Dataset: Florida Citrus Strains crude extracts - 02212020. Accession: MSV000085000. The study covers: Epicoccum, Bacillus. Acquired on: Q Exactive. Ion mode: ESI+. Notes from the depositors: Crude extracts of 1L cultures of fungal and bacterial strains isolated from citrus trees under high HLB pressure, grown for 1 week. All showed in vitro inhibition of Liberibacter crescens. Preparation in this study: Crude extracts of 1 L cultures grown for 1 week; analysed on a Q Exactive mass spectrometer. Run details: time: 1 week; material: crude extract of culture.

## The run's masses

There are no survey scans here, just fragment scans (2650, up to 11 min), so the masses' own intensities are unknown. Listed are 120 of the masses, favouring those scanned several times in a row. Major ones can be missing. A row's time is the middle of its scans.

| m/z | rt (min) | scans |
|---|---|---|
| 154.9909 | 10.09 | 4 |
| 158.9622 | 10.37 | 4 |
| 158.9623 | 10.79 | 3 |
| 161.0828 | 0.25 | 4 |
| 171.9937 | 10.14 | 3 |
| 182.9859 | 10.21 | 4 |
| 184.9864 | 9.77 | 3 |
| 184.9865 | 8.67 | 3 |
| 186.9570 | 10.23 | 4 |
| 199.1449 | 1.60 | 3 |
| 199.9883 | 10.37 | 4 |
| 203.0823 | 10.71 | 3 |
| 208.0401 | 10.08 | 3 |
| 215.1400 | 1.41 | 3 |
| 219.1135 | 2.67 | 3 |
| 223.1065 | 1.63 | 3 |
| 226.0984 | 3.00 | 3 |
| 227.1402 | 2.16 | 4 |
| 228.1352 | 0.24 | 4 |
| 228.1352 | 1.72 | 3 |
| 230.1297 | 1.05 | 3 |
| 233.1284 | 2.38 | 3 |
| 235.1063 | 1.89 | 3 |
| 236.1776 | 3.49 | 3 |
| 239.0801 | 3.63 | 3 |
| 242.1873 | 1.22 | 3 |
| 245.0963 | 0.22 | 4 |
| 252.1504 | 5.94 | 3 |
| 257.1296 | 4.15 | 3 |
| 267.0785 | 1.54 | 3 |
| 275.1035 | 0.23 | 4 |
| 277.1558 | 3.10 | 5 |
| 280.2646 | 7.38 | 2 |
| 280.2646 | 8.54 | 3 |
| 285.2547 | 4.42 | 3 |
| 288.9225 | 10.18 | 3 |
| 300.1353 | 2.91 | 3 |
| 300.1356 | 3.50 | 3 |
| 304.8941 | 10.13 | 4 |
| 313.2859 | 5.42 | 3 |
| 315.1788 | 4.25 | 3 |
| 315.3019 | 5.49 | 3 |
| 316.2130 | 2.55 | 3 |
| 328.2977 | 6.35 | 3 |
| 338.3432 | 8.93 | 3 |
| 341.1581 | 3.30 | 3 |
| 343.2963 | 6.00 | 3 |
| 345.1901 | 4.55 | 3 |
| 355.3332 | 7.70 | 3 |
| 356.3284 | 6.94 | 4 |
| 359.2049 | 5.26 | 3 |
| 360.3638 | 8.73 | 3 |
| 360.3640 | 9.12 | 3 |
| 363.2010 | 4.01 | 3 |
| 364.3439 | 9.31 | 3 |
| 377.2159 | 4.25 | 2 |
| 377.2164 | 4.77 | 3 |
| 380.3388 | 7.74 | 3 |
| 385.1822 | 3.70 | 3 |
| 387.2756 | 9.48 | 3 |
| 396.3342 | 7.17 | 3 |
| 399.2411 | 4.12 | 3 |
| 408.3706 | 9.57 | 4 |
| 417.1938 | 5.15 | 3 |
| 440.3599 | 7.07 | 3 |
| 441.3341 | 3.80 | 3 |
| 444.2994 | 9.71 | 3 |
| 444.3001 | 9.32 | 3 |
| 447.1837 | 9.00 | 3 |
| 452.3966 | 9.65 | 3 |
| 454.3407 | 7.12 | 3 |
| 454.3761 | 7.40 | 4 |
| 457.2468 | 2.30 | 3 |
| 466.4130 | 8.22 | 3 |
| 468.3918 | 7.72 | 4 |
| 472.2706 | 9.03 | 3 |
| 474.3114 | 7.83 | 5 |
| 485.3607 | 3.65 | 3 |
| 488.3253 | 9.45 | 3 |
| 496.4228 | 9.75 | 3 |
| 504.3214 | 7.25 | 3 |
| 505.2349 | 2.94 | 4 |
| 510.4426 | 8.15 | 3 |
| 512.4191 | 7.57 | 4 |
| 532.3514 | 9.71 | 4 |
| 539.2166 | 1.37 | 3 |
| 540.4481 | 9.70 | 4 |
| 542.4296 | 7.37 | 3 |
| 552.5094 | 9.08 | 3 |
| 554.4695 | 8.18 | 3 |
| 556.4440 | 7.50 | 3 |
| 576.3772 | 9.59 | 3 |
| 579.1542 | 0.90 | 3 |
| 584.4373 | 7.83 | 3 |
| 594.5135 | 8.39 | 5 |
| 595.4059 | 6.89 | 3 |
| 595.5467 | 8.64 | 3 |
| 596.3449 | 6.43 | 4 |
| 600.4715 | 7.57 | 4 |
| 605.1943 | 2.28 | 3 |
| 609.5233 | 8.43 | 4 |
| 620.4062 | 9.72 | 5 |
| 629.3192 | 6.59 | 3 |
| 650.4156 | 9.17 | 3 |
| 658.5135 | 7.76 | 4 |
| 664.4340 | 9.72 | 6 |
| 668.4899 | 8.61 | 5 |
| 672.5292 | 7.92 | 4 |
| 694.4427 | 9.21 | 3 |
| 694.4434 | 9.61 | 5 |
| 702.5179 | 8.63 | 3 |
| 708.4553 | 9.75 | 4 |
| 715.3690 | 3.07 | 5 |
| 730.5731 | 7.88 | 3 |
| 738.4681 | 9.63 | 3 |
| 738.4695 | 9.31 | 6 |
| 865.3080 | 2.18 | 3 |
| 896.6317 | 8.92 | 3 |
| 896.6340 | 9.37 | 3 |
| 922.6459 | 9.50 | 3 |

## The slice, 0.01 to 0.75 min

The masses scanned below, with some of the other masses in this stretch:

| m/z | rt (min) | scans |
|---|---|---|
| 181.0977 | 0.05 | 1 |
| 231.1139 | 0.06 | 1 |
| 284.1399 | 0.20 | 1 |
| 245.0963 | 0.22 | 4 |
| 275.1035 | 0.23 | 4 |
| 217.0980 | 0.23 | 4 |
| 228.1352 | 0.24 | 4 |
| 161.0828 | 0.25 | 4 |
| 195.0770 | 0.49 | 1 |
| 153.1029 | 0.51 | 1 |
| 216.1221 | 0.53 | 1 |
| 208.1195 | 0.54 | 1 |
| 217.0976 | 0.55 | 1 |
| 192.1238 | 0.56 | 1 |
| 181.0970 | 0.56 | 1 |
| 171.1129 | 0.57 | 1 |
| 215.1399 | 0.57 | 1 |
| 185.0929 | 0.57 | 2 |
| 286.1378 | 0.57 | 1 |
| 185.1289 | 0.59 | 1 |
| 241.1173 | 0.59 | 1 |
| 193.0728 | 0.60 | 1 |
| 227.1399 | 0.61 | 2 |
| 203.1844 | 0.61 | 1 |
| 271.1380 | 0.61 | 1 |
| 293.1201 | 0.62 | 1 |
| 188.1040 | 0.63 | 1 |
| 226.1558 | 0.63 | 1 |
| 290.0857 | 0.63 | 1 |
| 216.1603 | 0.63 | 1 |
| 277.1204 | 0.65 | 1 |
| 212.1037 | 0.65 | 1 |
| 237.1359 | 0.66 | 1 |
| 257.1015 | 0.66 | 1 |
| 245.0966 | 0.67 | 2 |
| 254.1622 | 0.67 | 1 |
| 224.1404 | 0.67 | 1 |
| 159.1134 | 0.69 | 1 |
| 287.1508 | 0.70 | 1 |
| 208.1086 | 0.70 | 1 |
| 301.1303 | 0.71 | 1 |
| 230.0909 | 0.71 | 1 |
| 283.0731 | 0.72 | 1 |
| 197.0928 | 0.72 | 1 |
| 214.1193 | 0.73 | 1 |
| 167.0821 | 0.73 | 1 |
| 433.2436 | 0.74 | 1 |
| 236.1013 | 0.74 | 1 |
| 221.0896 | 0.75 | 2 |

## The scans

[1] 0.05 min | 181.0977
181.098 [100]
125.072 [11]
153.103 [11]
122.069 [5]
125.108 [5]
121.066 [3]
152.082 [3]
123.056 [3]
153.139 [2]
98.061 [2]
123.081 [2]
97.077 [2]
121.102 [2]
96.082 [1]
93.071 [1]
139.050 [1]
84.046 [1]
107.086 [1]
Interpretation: Composition C9H13N2O2+; not identified further.
Annotated peaks: 181.098: precursor | 153.103: C8H13N2O+ loss of CO | 139.050: C6H7N2O2+ loss of C3H6 | 125.108: C7H13N2+ loss of C2O2 | 125.072: C6H9N2O+ loss of C3H4O | 123.081: C8H11O+ loss of CH2N2O | 123.056: C6H7N2O+ loss of C3H6O | 121.066: C8H9O+ loss of CH4N2O | 107.086: C8H11+ loss of CH2N2O2 | 98.061: C5H8NO+ loss of C4H5NO | 97.077: C5H9N2+ loss of C4H4O2 | 96.082: C6H10N+ loss of C3H3NO2 | 93.071: C7H9+ loss of C2H4N2O2 | 84.046: C4H6NO+ loss of C5H7NO

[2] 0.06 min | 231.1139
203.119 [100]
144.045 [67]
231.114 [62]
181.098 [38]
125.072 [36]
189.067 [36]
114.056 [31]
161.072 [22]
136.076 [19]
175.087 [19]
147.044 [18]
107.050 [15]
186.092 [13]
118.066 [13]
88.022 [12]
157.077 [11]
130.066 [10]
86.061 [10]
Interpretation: Composition C13H15N2O2+; not identified further.
Annotated peaks: 231.114: precursor | 203.119: C12H15N2O+ loss of CO | 189.067: C10H9N2O2+ loss of C3H6 | 186.092: C12H12NO+ loss of CH3NO | 181.098: C9H13N2O2+ loss of C4H2 | 175.087: C10H11N2O+ loss of C3H4O | 161.072: C9H9N2O+ loss of C4H6O | 157.077: C10H9N2+ loss of C3H6O2 | 147.044: C9H7O2+ loss of C4H8N2 | 144.045: C9H6NO+ loss of C4H9NO | 136.076: C8H10NO+ loss of C5H5NO | 130.066: C9H8N+ | 125.072: C6H9N2O+ | 118.066: C8H8N+ | 114.056: C5H8NO2+ | 107.050: C7H7O+ | 86.061: C4H8NO+

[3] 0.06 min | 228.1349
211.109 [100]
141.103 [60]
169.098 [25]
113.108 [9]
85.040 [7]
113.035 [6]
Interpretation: Ion C10H18N3O3+, likely [M+H]+ of C10H17N3O3; structure open. Likely class: Carboxylic acids and derivatives.
Annotated peaks: 211.109: C10H15N2O3+ loss of NH3 | 169.098: C8H13N2O2+ loss of C2H5NO | 141.103: C7H13N2O+ loss of C3H5NO2 | 113.108: C6H13N2+ | 113.035: C4H5N2O2+ | 85.040: C3H5N2O+
Possible structures for C10H17N3O3 [M+H]+ (probability): Cordycedipeptide A, CCC(C)C1NC(=O)C(CC(N)=O)NC1=O: 0.22 | CC(C)CC1NC(=O)C(CC(N)=O)NC1=O: 0.20 | something else: 0.58

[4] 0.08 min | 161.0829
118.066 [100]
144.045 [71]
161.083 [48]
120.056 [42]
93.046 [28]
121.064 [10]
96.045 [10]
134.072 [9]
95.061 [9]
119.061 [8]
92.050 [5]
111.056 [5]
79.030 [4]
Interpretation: Composition C8H9N4+; not identified further. A better scan would help confirm this.

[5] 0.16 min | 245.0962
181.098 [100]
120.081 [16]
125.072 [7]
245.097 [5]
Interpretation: Ion C10H17N2O3S+, likely [M+H]+ of C10H16N2O3S; structure open.
Annotated peaks: 245.097: precursor | 181.098: C9H13N2O2+ loss of CH4OS | 125.072: C6H9N2O+ | 120.081: C8H10N+
Possible structures for C10H16N2O3S [M+H]+ (probability): Cyclo(L-Pro-OMet), C[S+]([O-])CCC1NC(=O)C2CCCN2C1=O: 0.36 | something else: 0.64

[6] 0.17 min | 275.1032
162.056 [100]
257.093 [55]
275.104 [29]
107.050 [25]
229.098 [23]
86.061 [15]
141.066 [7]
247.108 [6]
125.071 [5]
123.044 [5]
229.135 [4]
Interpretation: Ion C14H15N2O4+, likely [M+H]+ of C14H14N2O4; structure open.
Annotated peaks: 275.104: precursor | 257.093: C14H13N2O3+ loss of H2O | 229.098: C13H13N2O2+ loss of CH2O2 | 162.056: C9H8NO2+ | 141.066: C6H9N2O2+ | 125.071: C6H9N2O+ | 123.044: C7H7O2+ | 107.050: C7H7O+ | 86.061: C4H8NO+
Possible structures for C14H14N2O4 [M+H]+ (probability): 4-[(4-oxo-1H-quinoline-2-carbonyl)amino]butanoic acid, O=C(O)CCCNC(=O)c1cc(=O)c2ccccc2[nH]1: 0.13 | O=C1NC(=Cc2ccc(O)cc2)C(=O)N2CC(O)CC12 (in silico): 0.04 | something else: 0.83

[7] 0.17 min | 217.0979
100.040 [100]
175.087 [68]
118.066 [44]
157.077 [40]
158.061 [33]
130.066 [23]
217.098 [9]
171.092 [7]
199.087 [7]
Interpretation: Ion C12H13N2O2+, likely [M+H]+ of C12H12N2O2; structure open.
Annotated peaks: 217.098: precursor | 199.087: C12H11N2O+ loss of H2O | 175.087: C10H11N2O+ loss of C2H2O | 171.092: C11H11N2+ loss of CH2O2 | 158.061: C10H8NO+ loss of C2H5NO | 157.077: C10H9N2+ loss of C2H4O2 | 130.066: C9H8N+ loss of C3H5NO2 | 118.066: C8H8N+ loss of C4H5NO2 | 100.040: C4H6NO2+
Possible structures for C12H12N2O2 [M+H]+ (probability): N-Acetyl-beta-oxotryptamine, CC(=O)NCC(=O)c1c[nH]c2ccccc12: 0.41 | N-[(1S)-1-(1H-indol-3-yl)-2-oxoethyl]acetamide, CC(=O)NC(C=O)c1c[nH]c2ccccc12: 0.04 | something else: 0.55

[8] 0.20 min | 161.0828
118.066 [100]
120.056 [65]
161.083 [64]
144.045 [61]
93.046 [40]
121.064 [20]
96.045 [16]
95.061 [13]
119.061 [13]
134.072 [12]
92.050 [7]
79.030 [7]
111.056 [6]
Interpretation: Composition C8H9N4+; not identified further. A better scan would help confirm this.

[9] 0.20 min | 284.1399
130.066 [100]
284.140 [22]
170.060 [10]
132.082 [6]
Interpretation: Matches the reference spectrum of cyclo(L-Trp-L-Pro). Formula C16H17N3O2, ion [M+H]+, structure O=C1NC(Cc2c[nH]c3ccccc23)C(=O)N2CCCC12.
Annotated peaks: 284.140: precursor | 170.060: C11H8NO+ | 132.082: C9H10N+ (piece *Cc1c[nH]c2ccccc12) | 130.066: C9H8N+ indolylmethyl (quinolinium)

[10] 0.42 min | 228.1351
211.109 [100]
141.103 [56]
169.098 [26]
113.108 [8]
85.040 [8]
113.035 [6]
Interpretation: Ion C10H18N3O3+, likely [M+H]+ of C10H17N3O3; structure open.
Annotated peaks: 211.109: C10H15N2O3+ loss of NH3 | 169.098: C8H13N2O2+ loss of C2H5NO | 141.103: C7H13N2O+ loss of C3H5NO2 | 113.108: C6H13N2+ | 113.035: C4H5N2O2+ | 85.040: C3H5N2O+
Possible structures for C10H17N3O3 [M+H]+ (probability): Cordycedipeptide A, CCC(C)C1NC(=O)C(CC(N)=O)NC1=O: 0.22 | CC(C)CC1NC(=O)C(CC(N)=O)NC1=O: 0.20 | something else: 0.58

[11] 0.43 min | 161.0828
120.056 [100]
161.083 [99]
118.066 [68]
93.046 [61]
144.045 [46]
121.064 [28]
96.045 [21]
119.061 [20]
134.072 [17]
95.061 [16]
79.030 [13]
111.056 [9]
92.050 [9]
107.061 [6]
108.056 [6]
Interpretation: Composition C8H9N4+; not identified further.
Annotated peaks: 161.083: precursor | 134.072: C7H8N3+ loss of HCN | 121.064: C6H7N3+• | 120.056: C6H6N3+ loss of C2H3N | 119.061: C7H7N2+ loss of CH2N2 | 108.056: C5H6N3+ loss of C3H3N | 107.061: C6H7N2+ loss of C2H2N2 | 95.061: C5H7N2+ loss of C3H2N2 | 93.046: C5H5N2+ loss of C3H4N2 | 92.050: C6H6N+ loss of C2H3N3 | 79.030: C4H3N2+ loss of C4H6N2

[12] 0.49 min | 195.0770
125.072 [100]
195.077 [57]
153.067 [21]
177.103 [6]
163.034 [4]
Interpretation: Composition C9H11N2O3+; not identified further.
Annotated peaks: 195.077: precursor | 153.067: C7H9N2O2+ loss of C2H2O | 125.072: C6H9N2O+ loss of C3H2O2

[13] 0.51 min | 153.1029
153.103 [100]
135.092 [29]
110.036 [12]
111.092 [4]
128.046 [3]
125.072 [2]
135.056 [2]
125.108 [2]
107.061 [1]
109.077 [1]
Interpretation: Best ion formula, uncertain: C8H13N2O+.
Annotated peaks: 153.103: precursor | 135.092: C8H11N2+ loss of H2O | 125.108: C7H13N2+ loss of CO | 125.072: C6H9N2O+ loss of C2H4 | 111.092: C6H11N2+ loss of C2H2O | 109.077: C6H9N2+ loss of C2H4O | 107.061: C6H7N2+ loss of C2H6O

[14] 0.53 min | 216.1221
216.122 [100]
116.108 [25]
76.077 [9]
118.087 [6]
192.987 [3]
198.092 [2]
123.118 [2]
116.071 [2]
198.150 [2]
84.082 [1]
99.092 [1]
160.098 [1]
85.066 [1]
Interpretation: By mass alone: 118.087 C5H12NO2+, 116.108 C6H14NO+, 116.071 C5H10NO2+, 99.092 C5H11N2+, 84.082 C5H10N+, 76.077 C3H10NO+.

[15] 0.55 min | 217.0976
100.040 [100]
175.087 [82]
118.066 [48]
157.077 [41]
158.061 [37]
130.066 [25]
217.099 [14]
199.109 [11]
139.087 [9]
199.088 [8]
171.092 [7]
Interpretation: Composition C12H13N2O2+; not identified further.
Annotated peaks: 217.099: precursor | 199.088: C12H11N2O+ loss of H2O | 175.087: C10H11N2O+ loss of C2H2O | 171.092: C11H11N2+ loss of CH2O2 | 158.061: C10H8NO+ loss of C2H5NO | 157.077: C10H9N2+ loss of C2H4O2 | 130.066: C9H8N+ loss of C3H5NO2 | 118.066: C8H8N+ loss of C4H5NO2 | 100.040: C4H6NO2+

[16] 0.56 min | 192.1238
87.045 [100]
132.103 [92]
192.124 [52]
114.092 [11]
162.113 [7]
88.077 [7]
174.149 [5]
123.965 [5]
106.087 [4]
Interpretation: Composition C8H18NO4+; not identified further. Likely class: Carboxylic acids and derivatives.
Annotated peaks: 192.124: precursor | 162.113: C7H16NO3+ loss of CH2O | 132.103: C6H14NO2+ loss of C2H4O2 | 114.092: C6H12NO+ loss of C2H6O3 | 106.087: C4H12NO2+ loss of C4H6O2 | 88.077: C4H10NO+ | 87.045: C4H7O2+

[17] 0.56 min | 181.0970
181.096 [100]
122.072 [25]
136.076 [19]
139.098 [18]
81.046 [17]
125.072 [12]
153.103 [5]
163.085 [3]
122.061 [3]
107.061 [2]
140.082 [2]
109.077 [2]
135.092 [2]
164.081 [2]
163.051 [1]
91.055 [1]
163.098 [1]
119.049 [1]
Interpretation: Mass differences fit CO to 153.103, CH3NO to 136.076. By mass alone: 153.103 C8H13N2O+, 140.082 C6H10N3O+, 139.098 C6H11N4+, 136.076 C8H10NO+, 135.092 C8H11N2+, 125.072 C6H9N2O+, 122.072 C6H8N3+, 122.061 C7H8NO+, 109.077 C6H9N2+, 107.061 C6H7N2+, 91.055 C7H7+, 81.046 C4H5N2+.

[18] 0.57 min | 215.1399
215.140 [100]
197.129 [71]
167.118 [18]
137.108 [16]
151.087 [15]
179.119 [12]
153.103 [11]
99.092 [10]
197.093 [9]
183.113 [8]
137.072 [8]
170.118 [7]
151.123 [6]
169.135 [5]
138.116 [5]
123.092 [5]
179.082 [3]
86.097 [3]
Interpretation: [M+H]+ of C10H18N2O3; best candidate, uncertain: Dethiobiotin, CC1NC(=O)NC1CCCCCC(=O)O.
Annotated peaks: 215.140: precursor | 197.129: C10H17N2O2+ loss of H2O | 183.113: C9H15N2O2+ loss of CH4O | 179.119: C10H15N2O+ loss of 2 H2O | 170.118: C9H16NO2+ loss of CH3NO | 169.135: C9H17N2O+ loss of CH2O2 | 167.118: C9H15N2O+ loss of CH4O2 | 153.103: C8H13N2O+ loss of C2H6O2 | 151.123: C9H15N2+ loss of CH2O2 + H2O | 151.087: C8H11N2O+ | 137.108: C8H13N2+ loss of C2H6O3 | 137.072: C7H9N2O+ | 123.092: C7H11N2+ loss of C3H8O3 | 99.092: C5H11N2+ | 86.097: C5H12N+
Possible structures for C10H18N2O3 [M+H]+ (probability): Dethiobiotin, CC1NC(=O)NC1CCCCCC(=O)O: 0.61 | 4-[[(2R)-piperidine-2-carbonyl]amino]butanoic acid, O=C(O)CCCNC(=O)C1CCCCN1: 0.03 | something else: 0.36

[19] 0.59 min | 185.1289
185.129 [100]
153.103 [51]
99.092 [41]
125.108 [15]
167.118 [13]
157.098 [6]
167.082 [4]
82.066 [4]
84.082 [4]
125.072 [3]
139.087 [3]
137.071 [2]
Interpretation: Composition C9H17N2O2+; not identified further.
Annotated peaks: 185.129: precursor | 167.118: C9H15N2O+ loss of H2O | 157.098: C7H13N2O2+ loss of C2H4 | 153.103: C8H13N2O+ loss of CH4O | 139.087: C7H11N2O+ loss of C2H6O | 137.071: C7H9N2O+ | 125.108: C7H13N2+ loss of C2H4O2 | 125.072: C6H9N2O+ loss of C3H8O | 99.092: C5H11N2+ loss of C4H6O2 | 84.082: C5H10N+ | 82.066: C5H8N+

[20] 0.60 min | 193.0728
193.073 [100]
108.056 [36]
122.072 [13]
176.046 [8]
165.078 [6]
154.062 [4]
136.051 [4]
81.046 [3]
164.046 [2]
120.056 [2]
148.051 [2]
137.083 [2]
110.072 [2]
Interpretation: Ion C8H9N4O2+, likely [M+H]+ of C8H8N4O2; structure open.
Annotated peaks: 193.073: precursor | 176.046: C8H6N3O2+ loss of NH3 | 165.078: C7H9N4O+ loss of CO | 164.046: C7H6N3O2+ loss of CH3N | 154.062: C6H8N3O2+ loss of C2HN | 148.051: C7H6N3O+ loss of CH3NO | 137.083: C6H9N4+ loss of C2O2 | 136.051: C6H6N3O+ loss of C2H3NO | 122.072: C6H8N3+ loss of C2HNO2 | 120.056: C6H6N3+ loss of C2H3NO2 | 110.072: C5H8N3+ loss of C3HNO2 | 108.056: C5H6N3+ loss of C3H3NO2 | 81.046: C4H5N2+

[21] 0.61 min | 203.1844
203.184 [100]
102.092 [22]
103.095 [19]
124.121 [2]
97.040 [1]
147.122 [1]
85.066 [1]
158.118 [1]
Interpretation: Composition C11H24NO2+; not identified further. The selected precursor is its M+1 isotope peak.

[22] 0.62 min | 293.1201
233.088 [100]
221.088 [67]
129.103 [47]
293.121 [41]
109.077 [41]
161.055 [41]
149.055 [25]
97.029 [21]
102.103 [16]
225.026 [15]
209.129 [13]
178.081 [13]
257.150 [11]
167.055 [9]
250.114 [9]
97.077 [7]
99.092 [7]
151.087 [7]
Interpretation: By mass alone: 97.029 C5H5O2+.

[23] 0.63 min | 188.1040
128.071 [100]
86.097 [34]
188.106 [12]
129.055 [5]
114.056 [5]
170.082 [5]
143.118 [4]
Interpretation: Ion C7H14N3O3+, likely [M+H]+ of C7H13N3O3; structure open.
Annotated peaks: 188.106: precursor | 129.055: C6H9O3+ loss of CH5N3 | 128.071: C6H10NO2+ loss of CH4N2O | 114.056: C5H8NO2+ loss of C2H6N2O | 86.097: C5H12N+

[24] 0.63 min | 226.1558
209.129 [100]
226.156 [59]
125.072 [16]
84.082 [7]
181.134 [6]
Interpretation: Ion C11H20N3O2+, likely [M+H]+ of C11H19N3O2; structure open.
Annotated peaks: 226.156: precursor | 209.129: C11H17N2O2+ loss of NH3 | 181.134: C10H17N2O+ loss of CH3NO | 125.072: C6H9N2O+ | 84.082: C5H10N+
Possible structures for C11H19N3O2 [M+H]+ (probability): NCCCCC1NC(=O)C2CCCN2C1=O: 0.40 | something else: 0.60

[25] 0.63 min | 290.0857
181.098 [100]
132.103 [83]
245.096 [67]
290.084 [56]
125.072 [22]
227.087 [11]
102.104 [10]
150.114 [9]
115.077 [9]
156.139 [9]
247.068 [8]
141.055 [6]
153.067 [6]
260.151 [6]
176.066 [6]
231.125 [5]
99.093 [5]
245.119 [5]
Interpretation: By mass alone: 153.067 C7H9N2O2+, 150.114 C6H16NO3+, 132.103 C6H14NO2+, 125.072 C6H9N2O+.

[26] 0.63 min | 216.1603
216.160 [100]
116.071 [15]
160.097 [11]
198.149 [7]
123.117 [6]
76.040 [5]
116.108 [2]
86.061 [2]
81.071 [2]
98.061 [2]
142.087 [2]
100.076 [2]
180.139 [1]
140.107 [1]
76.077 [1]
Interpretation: Ion C11H22NO3+, likely [M+H]+ of C11H21NO3; structure open.
Annotated peaks: 216.160: precursor | 198.149: C11H20NO2+ loss of H2O | 180.139: C11H18NO+ loss of 2 H2O | 160.097: C7H14NO3+ loss of C4H8 | 142.087: C7H12NO2+ loss of C4H10O | 140.107: C8H14NO+ loss of C3H8O2 | 123.117: C9H15+ loss of C2H7NO3 | 116.108: C6H14NO+ | 116.071: C5H10NO2+ | 100.076: C5H10NO+ | 98.061: C5H8NO+ | 86.061: C4H8NO+ | 81.071: C6H9+ | 76.077: C3H10NO+ | 76.040: C2H6NO2+
Possible structures for C11H21NO3 [M+H]+ (probability): 2-(4-hydroxy-2,2,6,6-tetramethylpiperidin-1-yl)acetic acid, CC1(C)CC(O)CC(C)(C)N1CC(=O)O (in silico): 0.15 | something else: 0.85

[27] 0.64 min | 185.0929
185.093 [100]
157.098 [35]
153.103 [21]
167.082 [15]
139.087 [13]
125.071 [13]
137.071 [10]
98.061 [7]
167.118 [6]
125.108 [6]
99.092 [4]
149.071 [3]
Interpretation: Composition C8H13N2O3+; not identified further.
Annotated peaks: 185.093: precursor | 167.082: C8H11N2O2+ loss of H2O | 157.098: C7H13N2O2+ loss of CO | 149.071: C8H9N2O+ loss of 2 H2O | 139.087: C7H11N2O+ loss of CH2O2 | 137.071: C7H9N2O+ loss of CH4O2 | 125.071: C6H9N2O+ loss of C2H4O2 | 99.092: C5H11N2+ loss of C3H2O3 | 98.061: C5H8NO+ loss of C3H5NO2

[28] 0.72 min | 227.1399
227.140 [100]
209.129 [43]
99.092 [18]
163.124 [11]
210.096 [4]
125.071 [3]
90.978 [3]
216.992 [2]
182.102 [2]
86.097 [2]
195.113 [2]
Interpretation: Ion C11H19N2O3+, likely [M+H]+ of C11H18N2O3; structure open.
Annotated peaks: 227.140: precursor | 209.129: C11H17N2O2+ loss of H2O | 195.113: C10H15N2O2+ loss of CH4O | 163.124: C10H15N2+ loss of CH2O2 + H2O | 125.071: C6H9N2O+ | 99.092: C5H11N2+ | 86.097: C5H12N+

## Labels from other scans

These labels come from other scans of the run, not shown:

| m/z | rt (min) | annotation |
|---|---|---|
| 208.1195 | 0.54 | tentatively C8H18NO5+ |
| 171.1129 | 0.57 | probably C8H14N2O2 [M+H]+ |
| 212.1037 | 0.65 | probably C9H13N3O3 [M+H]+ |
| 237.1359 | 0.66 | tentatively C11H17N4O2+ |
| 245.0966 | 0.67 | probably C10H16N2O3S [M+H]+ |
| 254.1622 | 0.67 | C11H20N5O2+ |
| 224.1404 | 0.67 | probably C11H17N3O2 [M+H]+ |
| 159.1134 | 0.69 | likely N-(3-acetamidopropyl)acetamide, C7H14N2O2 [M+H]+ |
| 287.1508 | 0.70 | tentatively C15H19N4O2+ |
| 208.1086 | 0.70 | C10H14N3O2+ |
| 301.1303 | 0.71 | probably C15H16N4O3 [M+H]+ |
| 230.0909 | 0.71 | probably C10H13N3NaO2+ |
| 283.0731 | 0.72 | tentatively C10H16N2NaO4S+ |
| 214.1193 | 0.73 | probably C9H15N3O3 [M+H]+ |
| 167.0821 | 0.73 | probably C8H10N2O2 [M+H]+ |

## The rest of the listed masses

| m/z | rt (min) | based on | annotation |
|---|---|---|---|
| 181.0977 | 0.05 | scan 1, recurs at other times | C9H13N2O2+ (perhaps background, or a peak's tail) |
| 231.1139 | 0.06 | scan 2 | C13H15N2O2+ |
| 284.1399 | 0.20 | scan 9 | putatively cyclo(L-Trp-L-Pro), C16H17N3O2 [M+H]+ |
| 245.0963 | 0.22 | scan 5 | probably C10H16N2O3S [M+H]+ |
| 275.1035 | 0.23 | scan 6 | probably C14H14N2O4 [M+H]+ |
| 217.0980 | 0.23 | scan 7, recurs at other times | probably C12H12N2O2 [M+H]+ (perhaps background, or a peak's tail) |
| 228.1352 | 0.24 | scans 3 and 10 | probably C10H17N3O3 [M+H]+ |
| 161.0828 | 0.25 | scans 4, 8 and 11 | probably C8H9N4+ |
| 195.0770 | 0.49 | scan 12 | C9H11N2O3+ |
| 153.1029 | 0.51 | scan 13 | tentatively C8H13N2O+ |
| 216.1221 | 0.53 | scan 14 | unknown |
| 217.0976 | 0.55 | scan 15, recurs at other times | C12H13N2O2+ (perhaps background, or a peak's tail) |
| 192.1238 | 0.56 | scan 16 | C8H18NO4+ |
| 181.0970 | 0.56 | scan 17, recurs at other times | unknown (perhaps background, or a peak's tail) |
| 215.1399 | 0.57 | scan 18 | tentatively Dethiobiotin, C10H18N2O3 [M+H]+ |
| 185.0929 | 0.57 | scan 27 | C8H13N2O3+ |
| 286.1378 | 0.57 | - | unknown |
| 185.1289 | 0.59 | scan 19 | C9H17N2O2+ |
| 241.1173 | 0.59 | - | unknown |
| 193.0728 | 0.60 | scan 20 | probably C8H8N4O2 [M+H]+ |
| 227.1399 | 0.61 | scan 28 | probably C11H18N2O3 [M+H]+ |
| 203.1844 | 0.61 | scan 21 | perhaps an isotope peak of C11H24NO2+ |
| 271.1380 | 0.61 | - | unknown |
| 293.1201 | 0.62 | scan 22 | unknown |
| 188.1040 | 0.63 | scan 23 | probably C7H13N3O3 [M+H]+ |
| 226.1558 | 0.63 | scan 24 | probably C11H19N3O2 [M+H]+ |
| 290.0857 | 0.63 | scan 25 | unknown |
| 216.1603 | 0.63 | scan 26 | probably C11H21NO3 [M+H]+ |
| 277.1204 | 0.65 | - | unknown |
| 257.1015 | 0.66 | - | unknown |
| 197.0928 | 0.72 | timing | probably [M+H-NH3]+ of the molecule that gives 214.1193 (C9H15N3O3) |
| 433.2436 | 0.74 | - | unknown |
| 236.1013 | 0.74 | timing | probably [M+Na]+ of the molecule that gives 214.1193 (C9H15N3O3) |
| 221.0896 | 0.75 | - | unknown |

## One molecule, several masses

- At 0.73 min, 3 masses probably come from one molecule, C9H15N3O3: 214.1193 [M+H]+, 236.1013 [M+Na]+ and 197.0928 [M+H-NH3]+.